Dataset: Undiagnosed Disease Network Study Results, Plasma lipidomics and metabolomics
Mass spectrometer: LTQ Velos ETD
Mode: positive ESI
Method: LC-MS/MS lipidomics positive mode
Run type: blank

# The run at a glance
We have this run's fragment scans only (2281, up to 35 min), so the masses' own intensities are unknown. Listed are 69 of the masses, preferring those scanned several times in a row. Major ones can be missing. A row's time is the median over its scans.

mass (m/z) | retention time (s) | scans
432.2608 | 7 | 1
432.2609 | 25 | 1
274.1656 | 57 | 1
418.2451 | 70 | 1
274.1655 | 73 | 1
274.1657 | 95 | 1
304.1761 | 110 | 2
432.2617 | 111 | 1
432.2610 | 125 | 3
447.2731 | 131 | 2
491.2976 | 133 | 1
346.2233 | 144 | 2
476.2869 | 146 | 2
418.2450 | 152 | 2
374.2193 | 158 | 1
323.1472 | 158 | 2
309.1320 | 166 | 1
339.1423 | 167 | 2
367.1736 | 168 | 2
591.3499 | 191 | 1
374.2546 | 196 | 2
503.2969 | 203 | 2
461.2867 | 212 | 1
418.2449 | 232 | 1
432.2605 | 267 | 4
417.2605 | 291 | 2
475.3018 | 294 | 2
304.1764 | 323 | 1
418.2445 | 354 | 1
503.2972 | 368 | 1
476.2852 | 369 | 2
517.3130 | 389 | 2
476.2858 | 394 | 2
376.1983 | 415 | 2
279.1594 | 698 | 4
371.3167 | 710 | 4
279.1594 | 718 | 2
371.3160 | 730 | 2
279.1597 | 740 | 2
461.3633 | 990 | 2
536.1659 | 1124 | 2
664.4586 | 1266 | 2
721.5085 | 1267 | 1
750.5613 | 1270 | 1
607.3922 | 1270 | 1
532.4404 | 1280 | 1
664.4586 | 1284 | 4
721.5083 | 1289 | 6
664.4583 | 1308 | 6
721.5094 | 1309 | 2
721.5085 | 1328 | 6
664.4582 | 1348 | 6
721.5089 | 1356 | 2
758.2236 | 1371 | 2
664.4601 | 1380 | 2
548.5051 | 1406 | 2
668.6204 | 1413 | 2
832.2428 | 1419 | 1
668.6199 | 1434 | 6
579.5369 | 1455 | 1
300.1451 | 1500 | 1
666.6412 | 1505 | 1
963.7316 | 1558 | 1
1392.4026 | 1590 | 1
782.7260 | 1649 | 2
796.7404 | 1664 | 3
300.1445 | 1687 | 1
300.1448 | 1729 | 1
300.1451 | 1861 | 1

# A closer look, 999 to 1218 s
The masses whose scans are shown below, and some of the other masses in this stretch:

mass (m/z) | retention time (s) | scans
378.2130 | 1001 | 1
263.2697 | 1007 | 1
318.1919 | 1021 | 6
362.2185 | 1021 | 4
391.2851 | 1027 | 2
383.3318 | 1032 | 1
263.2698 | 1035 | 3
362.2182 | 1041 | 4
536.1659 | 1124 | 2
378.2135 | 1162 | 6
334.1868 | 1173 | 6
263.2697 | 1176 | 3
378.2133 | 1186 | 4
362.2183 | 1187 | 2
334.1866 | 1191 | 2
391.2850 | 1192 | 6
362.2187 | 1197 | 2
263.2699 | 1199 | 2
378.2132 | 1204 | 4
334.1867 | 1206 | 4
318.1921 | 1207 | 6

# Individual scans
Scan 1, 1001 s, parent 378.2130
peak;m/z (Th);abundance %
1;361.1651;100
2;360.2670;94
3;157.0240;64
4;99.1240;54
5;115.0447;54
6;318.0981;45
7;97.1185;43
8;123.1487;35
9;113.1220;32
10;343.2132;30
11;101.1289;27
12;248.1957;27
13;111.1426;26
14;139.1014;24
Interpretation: No formula scored well. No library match.

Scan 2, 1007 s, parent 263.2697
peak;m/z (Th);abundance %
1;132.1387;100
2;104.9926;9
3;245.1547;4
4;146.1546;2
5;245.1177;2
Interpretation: Ion formula probably C14H35N2O2+. Confidence 0.74.
Peak formulas, by exact mass:
- 132.1387 C7H18NO+ (C7H17NO lost)

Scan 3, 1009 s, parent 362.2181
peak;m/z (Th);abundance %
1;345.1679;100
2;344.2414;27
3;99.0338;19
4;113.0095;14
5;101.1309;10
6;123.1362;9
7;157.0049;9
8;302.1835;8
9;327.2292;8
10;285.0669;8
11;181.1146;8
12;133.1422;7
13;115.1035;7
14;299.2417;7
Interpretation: Composition C17H32NO7+; not identified further. A better scan would help confirm this.

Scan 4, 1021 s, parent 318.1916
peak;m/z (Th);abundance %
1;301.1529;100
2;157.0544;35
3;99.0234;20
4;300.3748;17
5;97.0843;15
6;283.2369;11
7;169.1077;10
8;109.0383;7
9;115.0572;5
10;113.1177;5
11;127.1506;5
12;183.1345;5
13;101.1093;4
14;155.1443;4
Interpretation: Composition C15H28NO6+; not identified further. A better scan would help confirm this.

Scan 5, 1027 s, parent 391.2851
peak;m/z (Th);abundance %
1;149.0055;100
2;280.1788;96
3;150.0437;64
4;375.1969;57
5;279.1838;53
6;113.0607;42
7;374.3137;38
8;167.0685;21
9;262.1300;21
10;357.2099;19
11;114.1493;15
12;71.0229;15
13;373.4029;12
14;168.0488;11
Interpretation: Ion formula probably C24H39O4+. Much of the strong signal is not assigned to this ion.

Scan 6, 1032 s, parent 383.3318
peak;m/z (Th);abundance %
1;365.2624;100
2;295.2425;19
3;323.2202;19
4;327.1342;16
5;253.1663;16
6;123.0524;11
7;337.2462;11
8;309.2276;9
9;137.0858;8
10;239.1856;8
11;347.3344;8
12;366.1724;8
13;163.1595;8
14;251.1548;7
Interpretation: Ion formula probably C27H43O+.

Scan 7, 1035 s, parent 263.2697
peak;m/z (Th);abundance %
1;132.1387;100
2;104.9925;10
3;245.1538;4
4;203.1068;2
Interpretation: Ion formula probably C14H35N2O2+. Confidence 0.74.
Peak formulas, by exact mass:
- 132.1387 C7H18NO+ (C7H17NO lost)

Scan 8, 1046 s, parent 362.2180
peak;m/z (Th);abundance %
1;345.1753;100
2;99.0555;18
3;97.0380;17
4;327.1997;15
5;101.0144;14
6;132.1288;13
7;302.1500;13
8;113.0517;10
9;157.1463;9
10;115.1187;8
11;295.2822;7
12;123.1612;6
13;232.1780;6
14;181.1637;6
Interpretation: Composition C17H32NO7+; not identified further. A better scan would help confirm this.

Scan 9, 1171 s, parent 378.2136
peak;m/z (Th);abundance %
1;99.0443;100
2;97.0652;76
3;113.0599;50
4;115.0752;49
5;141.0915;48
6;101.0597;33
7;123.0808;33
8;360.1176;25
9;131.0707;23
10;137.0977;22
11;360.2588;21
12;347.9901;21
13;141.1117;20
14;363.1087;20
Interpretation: Ion formula probably C17H32NO8+. A better scan would help confirm this. Confidence 0.79.
Peak formulas, by exact mass:
- 97.0652 C6H9O+
- 99.0443 C5H7O2+
- 101.0597 C5H9O2+
- 113.0599 C6H9O2+
- 115.0752 C6H11O2+
- 123.0808 C8H11O+
- 131.0707 C6H11O3+
- 141.0915 C8H13O2+

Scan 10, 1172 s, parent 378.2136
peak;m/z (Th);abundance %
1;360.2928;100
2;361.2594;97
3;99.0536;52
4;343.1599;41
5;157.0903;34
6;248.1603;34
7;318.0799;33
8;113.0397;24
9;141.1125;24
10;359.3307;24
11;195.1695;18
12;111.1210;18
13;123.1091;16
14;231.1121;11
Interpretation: Ion formula probably C17H32NO8+. A better scan would help confirm this.

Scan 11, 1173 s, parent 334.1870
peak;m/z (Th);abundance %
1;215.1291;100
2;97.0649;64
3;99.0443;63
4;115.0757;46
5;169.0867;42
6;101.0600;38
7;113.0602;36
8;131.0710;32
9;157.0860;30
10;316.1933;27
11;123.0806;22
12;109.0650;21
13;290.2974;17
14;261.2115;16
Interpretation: Ion formula probably C15H28NO7+. The call may need more than this one scan. Confidence 0.82.
Peak formulas, by exact mass:
- 97.0649 C6H9O+
- 99.0443 C5H7O2+
- 101.0600 C5H9O2+
- 109.0650 C7H9O+
- 113.0602 C6H9O2+
- 115.0757 C6H11O2+
- 123.0806 C8H11O+
- 131.0710 C6H11O3+
- 157.0860 C8H13O3+ (C7H15NO4 lost)
- 169.0867 C9H13O3+ (C6H15NO4 lost)
- 215.1291 C11H19O4+ (C4H9NO3 lost)

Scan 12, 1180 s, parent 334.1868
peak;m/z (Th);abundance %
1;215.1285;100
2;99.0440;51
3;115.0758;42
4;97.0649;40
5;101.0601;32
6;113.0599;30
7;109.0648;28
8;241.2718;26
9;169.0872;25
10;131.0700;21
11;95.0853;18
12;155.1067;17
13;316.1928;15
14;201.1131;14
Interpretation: Ion formula probably C15H28NO7+. The call may need more than this one scan. Confidence 0.82.
Peak formulas, by exact mass:
- 95.0853 C7H11+
- 97.0649 C6H9O+
- 99.0440 C5H7O2+
- 101.0601 C5H9O2+
- 109.0648 C7H9O+
- 113.0599 C6H9O2+
- 115.0758 C6H11O2+
- 131.0700 C6H11O3+
- 155.1067 C9H15O2+ (C6H13NO5 lost)
- 169.0872 C9H13O3+ (C6H15NO4 lost)
- 201.1131 C10H17O4+ (C5H11NO3 lost)
- 215.1285 C11H19O4+ (C4H9NO3 lost)

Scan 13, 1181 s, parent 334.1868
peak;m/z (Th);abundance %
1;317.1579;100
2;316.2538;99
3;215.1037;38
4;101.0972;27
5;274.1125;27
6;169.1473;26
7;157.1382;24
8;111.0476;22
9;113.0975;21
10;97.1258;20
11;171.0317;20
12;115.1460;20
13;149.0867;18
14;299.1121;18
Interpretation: No formula scored well. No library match.

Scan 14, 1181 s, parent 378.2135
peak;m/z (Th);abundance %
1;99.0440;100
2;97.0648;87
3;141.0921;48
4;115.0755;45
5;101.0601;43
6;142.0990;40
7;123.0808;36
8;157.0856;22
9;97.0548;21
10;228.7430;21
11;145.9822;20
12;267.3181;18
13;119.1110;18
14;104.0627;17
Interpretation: Ion formula probably C17H32NO8+. A better scan would help confirm this. Confidence 0.79.
Peak formulas, by exact mass:
- 97.0648 C6H9O+
- 99.0440 C5H7O2+
- 101.0601 C5H9O2+
- 104.0627 C8H8+•
- 115.0755 C6H11O2+
- 123.0808 C8H11O+
- 141.0921 C8H13O2+
- 157.0856 C8H13O3+

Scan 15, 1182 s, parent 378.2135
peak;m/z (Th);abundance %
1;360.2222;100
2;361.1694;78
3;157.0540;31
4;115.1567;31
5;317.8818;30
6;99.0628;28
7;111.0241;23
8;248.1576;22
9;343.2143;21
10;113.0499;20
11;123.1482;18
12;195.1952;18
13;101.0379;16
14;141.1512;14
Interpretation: Ion formula probably C17H32NO8+. A better scan would help confirm this.

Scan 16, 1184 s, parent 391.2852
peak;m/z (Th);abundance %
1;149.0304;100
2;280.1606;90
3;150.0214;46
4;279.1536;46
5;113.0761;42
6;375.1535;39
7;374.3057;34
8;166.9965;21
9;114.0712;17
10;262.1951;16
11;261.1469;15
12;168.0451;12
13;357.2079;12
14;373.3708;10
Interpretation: Ion formula probably C24H39O4+. Much of the strong signal is not assigned to this ion.

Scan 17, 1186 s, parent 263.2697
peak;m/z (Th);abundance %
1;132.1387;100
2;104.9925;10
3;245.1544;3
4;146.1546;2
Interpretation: Ion formula probably C14H35N2O2+. Confidence 0.74.
Peak formulas, by exact mass:
- 132.1387 C7H18NO+ (C7H17NO lost)

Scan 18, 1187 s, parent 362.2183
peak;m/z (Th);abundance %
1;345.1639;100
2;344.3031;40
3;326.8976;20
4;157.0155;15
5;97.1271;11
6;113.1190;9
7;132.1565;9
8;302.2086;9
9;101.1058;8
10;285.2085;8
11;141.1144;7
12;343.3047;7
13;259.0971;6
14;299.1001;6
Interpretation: Composition C17H32NO7+; not identified further. A better scan would help confirm this.

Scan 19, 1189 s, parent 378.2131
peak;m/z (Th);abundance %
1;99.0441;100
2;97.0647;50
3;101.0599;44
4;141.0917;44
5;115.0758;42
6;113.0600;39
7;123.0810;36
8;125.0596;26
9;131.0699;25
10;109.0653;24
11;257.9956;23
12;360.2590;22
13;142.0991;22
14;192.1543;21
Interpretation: Ion formula probably C17H32NO8+. A better scan would help confirm this. Confidence 0.69.
Peak formulas, by exact mass:
- 97.0647 C6H9O+
- 99.0441 C5H7O2+
- 101.0599 C5H9O2+
- 109.0653 C7H9O+
- 113.0600 C6H9O2+
- 115.0758 C6H11O2+
- 123.0810 C8H11O+
- 125.0596 C7H9O2+
- 131.0699 C6H11O3+
- 141.0917 C8H13O2+

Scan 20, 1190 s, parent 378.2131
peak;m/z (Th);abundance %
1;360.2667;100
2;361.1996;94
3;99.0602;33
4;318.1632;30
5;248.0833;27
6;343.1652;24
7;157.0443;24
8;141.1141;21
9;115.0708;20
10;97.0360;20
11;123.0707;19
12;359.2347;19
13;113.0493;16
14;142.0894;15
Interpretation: Ion formula probably C17H32NO8+. A better scan would help confirm this.

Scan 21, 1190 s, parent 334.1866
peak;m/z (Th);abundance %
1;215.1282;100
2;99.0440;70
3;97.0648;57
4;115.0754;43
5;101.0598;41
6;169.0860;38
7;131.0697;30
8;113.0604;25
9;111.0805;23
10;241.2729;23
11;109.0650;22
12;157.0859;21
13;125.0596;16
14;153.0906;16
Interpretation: Ion formula probably C15H28NO7+. The call may need more than this one scan. Confidence 0.82.
Peak formulas, by exact mass:
- 97.0648 C6H9O+
- 99.0440 C5H7O2+
- 101.0598 C5H9O2+
- 109.0650 C7H9O+
- 111.0805 C7H11O+
- 113.0604 C6H9O2+
- 115.0754 C6H11O2+
- 125.0596 C7H9O2+
- 131.0697 C6H11O3+
- 153.0906 C9H13O2+ (C6H15NO5 lost)
- 157.0859 C8H13O3+ (C7H15NO4 lost)
- 169.0860 C9H13O3+ (C6H15NO4 lost)
- 215.1282 C11H19O4+ (C4H9NO3 lost)

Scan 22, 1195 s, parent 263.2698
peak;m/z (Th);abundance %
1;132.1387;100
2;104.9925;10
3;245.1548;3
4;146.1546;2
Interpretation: Ion formula probably C14H35N2O2+. Confidence 0.74.
Peak formulas, by exact mass:
- 132.1387 C7H18NO+ (C7H17NO lost)

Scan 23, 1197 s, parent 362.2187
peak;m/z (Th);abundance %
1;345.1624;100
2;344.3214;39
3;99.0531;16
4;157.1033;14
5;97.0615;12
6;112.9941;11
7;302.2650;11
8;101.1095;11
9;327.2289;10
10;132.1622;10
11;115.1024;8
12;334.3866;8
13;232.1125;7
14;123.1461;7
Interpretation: Composition C17H32NO7+; not identified further. A better scan would help confirm this.

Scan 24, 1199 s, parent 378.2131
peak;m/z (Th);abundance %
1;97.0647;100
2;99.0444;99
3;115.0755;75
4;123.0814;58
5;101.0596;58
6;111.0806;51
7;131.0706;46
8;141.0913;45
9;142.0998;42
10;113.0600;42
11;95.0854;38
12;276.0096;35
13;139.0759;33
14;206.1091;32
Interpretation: Ion formula probably C17H32NO8+. A better scan would help confirm this. Confidence 0.79.
Peak formulas, by exact mass:
- 95.0854 C7H11+
- 97.0647 C6H9O+
- 99.0444 C5H7O2+
- 101.0596 C5H9O2+
- 111.0806 C7H11O+
- 113.0600 C6H9O2+
- 115.0755 C6H11O2+
- 123.0814 C8H11O+
- 131.0706 C6H11O3+
- 139.0759 C8H11O2+
- 141.0913 C8H13O2+
- 206.1091 C16H14+•

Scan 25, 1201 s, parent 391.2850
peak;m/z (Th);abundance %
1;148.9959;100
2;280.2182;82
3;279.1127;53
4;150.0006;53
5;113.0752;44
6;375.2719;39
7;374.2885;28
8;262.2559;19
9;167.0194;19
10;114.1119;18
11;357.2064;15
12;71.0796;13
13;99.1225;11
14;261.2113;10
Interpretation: Ion formula probably C24H39O4+. A better scan would help confirm this. Much of the strong signal is not assigned to this ion.

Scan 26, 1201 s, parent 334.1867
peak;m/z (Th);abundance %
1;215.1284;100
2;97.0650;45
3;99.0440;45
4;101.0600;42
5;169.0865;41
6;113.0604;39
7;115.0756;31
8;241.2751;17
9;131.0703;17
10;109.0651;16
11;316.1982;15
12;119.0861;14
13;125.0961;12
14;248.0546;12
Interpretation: Ion formula probably C15H28NO7+. The call may need more than this one scan. Confidence 0.82.
Peak formulas, by exact mass:
- 97.0650 C6H9O+
- 99.0440 C5H7O2+
- 101.0600 C5H9O2+
- 109.0651 C7H9O+
- 113.0604 C6H9O2+
- 115.0756 C6H11O2+
- 119.0861 C9H11+
- 125.0961 C8H13O+
- 131.0703 C6H11O3+
- 169.0865 C9H13O3+ (C6H15NO4 lost)
- 215.1284 C11H19O4+ (C4H9NO3 lost)

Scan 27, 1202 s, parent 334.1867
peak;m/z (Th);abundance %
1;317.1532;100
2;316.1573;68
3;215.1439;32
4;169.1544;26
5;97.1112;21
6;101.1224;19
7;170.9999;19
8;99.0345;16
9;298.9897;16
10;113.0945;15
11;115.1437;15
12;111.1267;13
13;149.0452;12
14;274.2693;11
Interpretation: Fragments with one fitting formula: 149.0452 C5H9O5+. No formula scored well. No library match.

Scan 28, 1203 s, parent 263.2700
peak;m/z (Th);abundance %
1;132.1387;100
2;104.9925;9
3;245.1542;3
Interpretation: Ion formula probably C14H35N2O2+. Confidence 0.74.
Peak formulas, by exact mass:
- 132.1387 C7H18NO+ (C7H17NO lost)

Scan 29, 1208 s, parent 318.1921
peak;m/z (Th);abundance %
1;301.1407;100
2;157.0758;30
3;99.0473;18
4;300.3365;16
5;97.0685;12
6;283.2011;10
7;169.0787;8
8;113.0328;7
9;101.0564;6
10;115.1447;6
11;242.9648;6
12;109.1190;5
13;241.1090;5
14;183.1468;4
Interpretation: Composition C15H28NO6+; not identified further. A better scan would help confirm this. Much of the strong signal is not assigned to this ion.

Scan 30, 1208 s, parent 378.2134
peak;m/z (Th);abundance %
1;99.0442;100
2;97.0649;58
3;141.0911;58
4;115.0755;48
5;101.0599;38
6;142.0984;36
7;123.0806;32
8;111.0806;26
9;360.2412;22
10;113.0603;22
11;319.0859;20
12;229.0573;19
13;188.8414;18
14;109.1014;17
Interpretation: Ion formula probably C17H32NO8+. A better scan would help confirm this. Confidence 0.79.
Peak formulas, by exact mass:
- 97.0649 C6H9O+
- 99.0442 C5H7O2+
- 101.0599 C5H9O2+
- 109.1014 C8H13+
- 111.0806 C7H11O+
- 113.0603 C6H9O2+
- 115.0755 C6H11O2+
- 123.0806 C8H11O+
- 141.0911 C8H13O2+

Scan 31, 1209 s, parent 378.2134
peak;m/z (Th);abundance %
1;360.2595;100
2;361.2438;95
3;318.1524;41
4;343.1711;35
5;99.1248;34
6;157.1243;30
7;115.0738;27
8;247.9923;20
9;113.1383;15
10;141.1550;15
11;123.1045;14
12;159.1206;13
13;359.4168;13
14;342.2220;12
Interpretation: Ion formula probably C17H32NO8+. A better scan would help confirm this.

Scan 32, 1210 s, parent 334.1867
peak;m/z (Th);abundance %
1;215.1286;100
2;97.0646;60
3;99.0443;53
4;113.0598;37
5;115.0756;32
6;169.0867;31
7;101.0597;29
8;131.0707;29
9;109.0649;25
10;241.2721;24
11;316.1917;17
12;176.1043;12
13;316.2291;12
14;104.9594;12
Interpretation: Ion formula probably C15H28NO7+. The call may need more than this one scan. Confidence 0.82.
Peak formulas, by exact mass:
- 97.0646 C6H9O+
- 99.0443 C5H7O2+
- 101.0597 C5H9O2+
- 109.0649 C7H9O+
- 113.0598 C6H9O2+
- 115.0756 C6H11O2+
- 131.0707 C6H11O3+
- 169.0867 C9H13O3+ (C6H15NO4 lost)
- 215.1286 C11H19O4+ (C4H9NO3 lost)

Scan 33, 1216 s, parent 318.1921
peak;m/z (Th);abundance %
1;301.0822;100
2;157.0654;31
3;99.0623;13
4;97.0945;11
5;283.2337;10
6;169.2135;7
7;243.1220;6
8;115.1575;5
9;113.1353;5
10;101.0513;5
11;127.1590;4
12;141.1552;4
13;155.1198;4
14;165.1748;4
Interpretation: Composition C15H28NO6+; not identified further. A better scan would help confirm this. Much of the strong signal is not assigned to this ion.

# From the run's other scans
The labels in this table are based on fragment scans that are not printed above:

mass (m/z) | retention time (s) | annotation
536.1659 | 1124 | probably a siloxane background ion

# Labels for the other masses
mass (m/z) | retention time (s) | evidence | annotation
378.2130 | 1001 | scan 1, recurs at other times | unassigned (perhaps background, or a peak's tail)
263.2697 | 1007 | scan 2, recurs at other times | tentatively C14H35N2O2+ (perhaps background, or a peak's tail)
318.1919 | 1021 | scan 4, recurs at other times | probably C15H28NO6+ (perhaps background, or a peak's tail)
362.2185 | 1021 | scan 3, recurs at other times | probably C17H32NO7+ (perhaps background, or a peak's tail)
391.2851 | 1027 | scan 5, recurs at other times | tentatively C24H39O4+ (the spectrum may be mixed) (perhaps background, or a peak's tail)
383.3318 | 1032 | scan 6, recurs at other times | tentatively C27H43O+ (perhaps background, or a peak's tail)
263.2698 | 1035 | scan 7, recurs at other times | tentatively C14H35N2O2+ (perhaps background, or a peak's tail)
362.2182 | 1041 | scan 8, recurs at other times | probably C17H32NO7+ (perhaps background, or a peak's tail)
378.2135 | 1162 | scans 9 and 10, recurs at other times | tentatively C17H32NO8+ (perhaps background, or a peak's tail)
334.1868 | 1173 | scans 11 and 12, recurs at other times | tentatively C15H28NO7+ (perhaps background, or a peak's tail)
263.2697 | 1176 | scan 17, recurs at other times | tentatively C14H35N2O2+ (perhaps background, or a peak's tail)
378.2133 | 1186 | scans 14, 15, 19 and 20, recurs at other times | tentatively C17H32NO8+ (perhaps background, or a peak's tail)
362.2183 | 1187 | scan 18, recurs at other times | probably C17H32NO7+ (perhaps background, or a peak's tail)
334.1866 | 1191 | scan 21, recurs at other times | tentatively C15H28NO7+ (perhaps background, or a peak's tail)
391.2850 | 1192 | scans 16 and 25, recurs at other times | tentatively C24H39O4+ (the spectrum may be mixed) (perhaps background, or a peak's tail)
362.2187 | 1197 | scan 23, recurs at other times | probably C17H32NO7+ (perhaps background, or a peak's tail)
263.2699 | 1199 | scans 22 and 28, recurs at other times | tentatively C14H35N2O2+ (perhaps background, or a peak's tail)
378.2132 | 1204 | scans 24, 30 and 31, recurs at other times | tentatively C17H32NO8+ (perhaps background, or a peak's tail)
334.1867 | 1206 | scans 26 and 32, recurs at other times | tentatively C15H28NO7+ (perhaps background, or a peak's tail)
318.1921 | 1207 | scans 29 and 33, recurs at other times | probably C15H28NO6+ (the spectrum may be mixed) (perhaps background, or a peak's tail)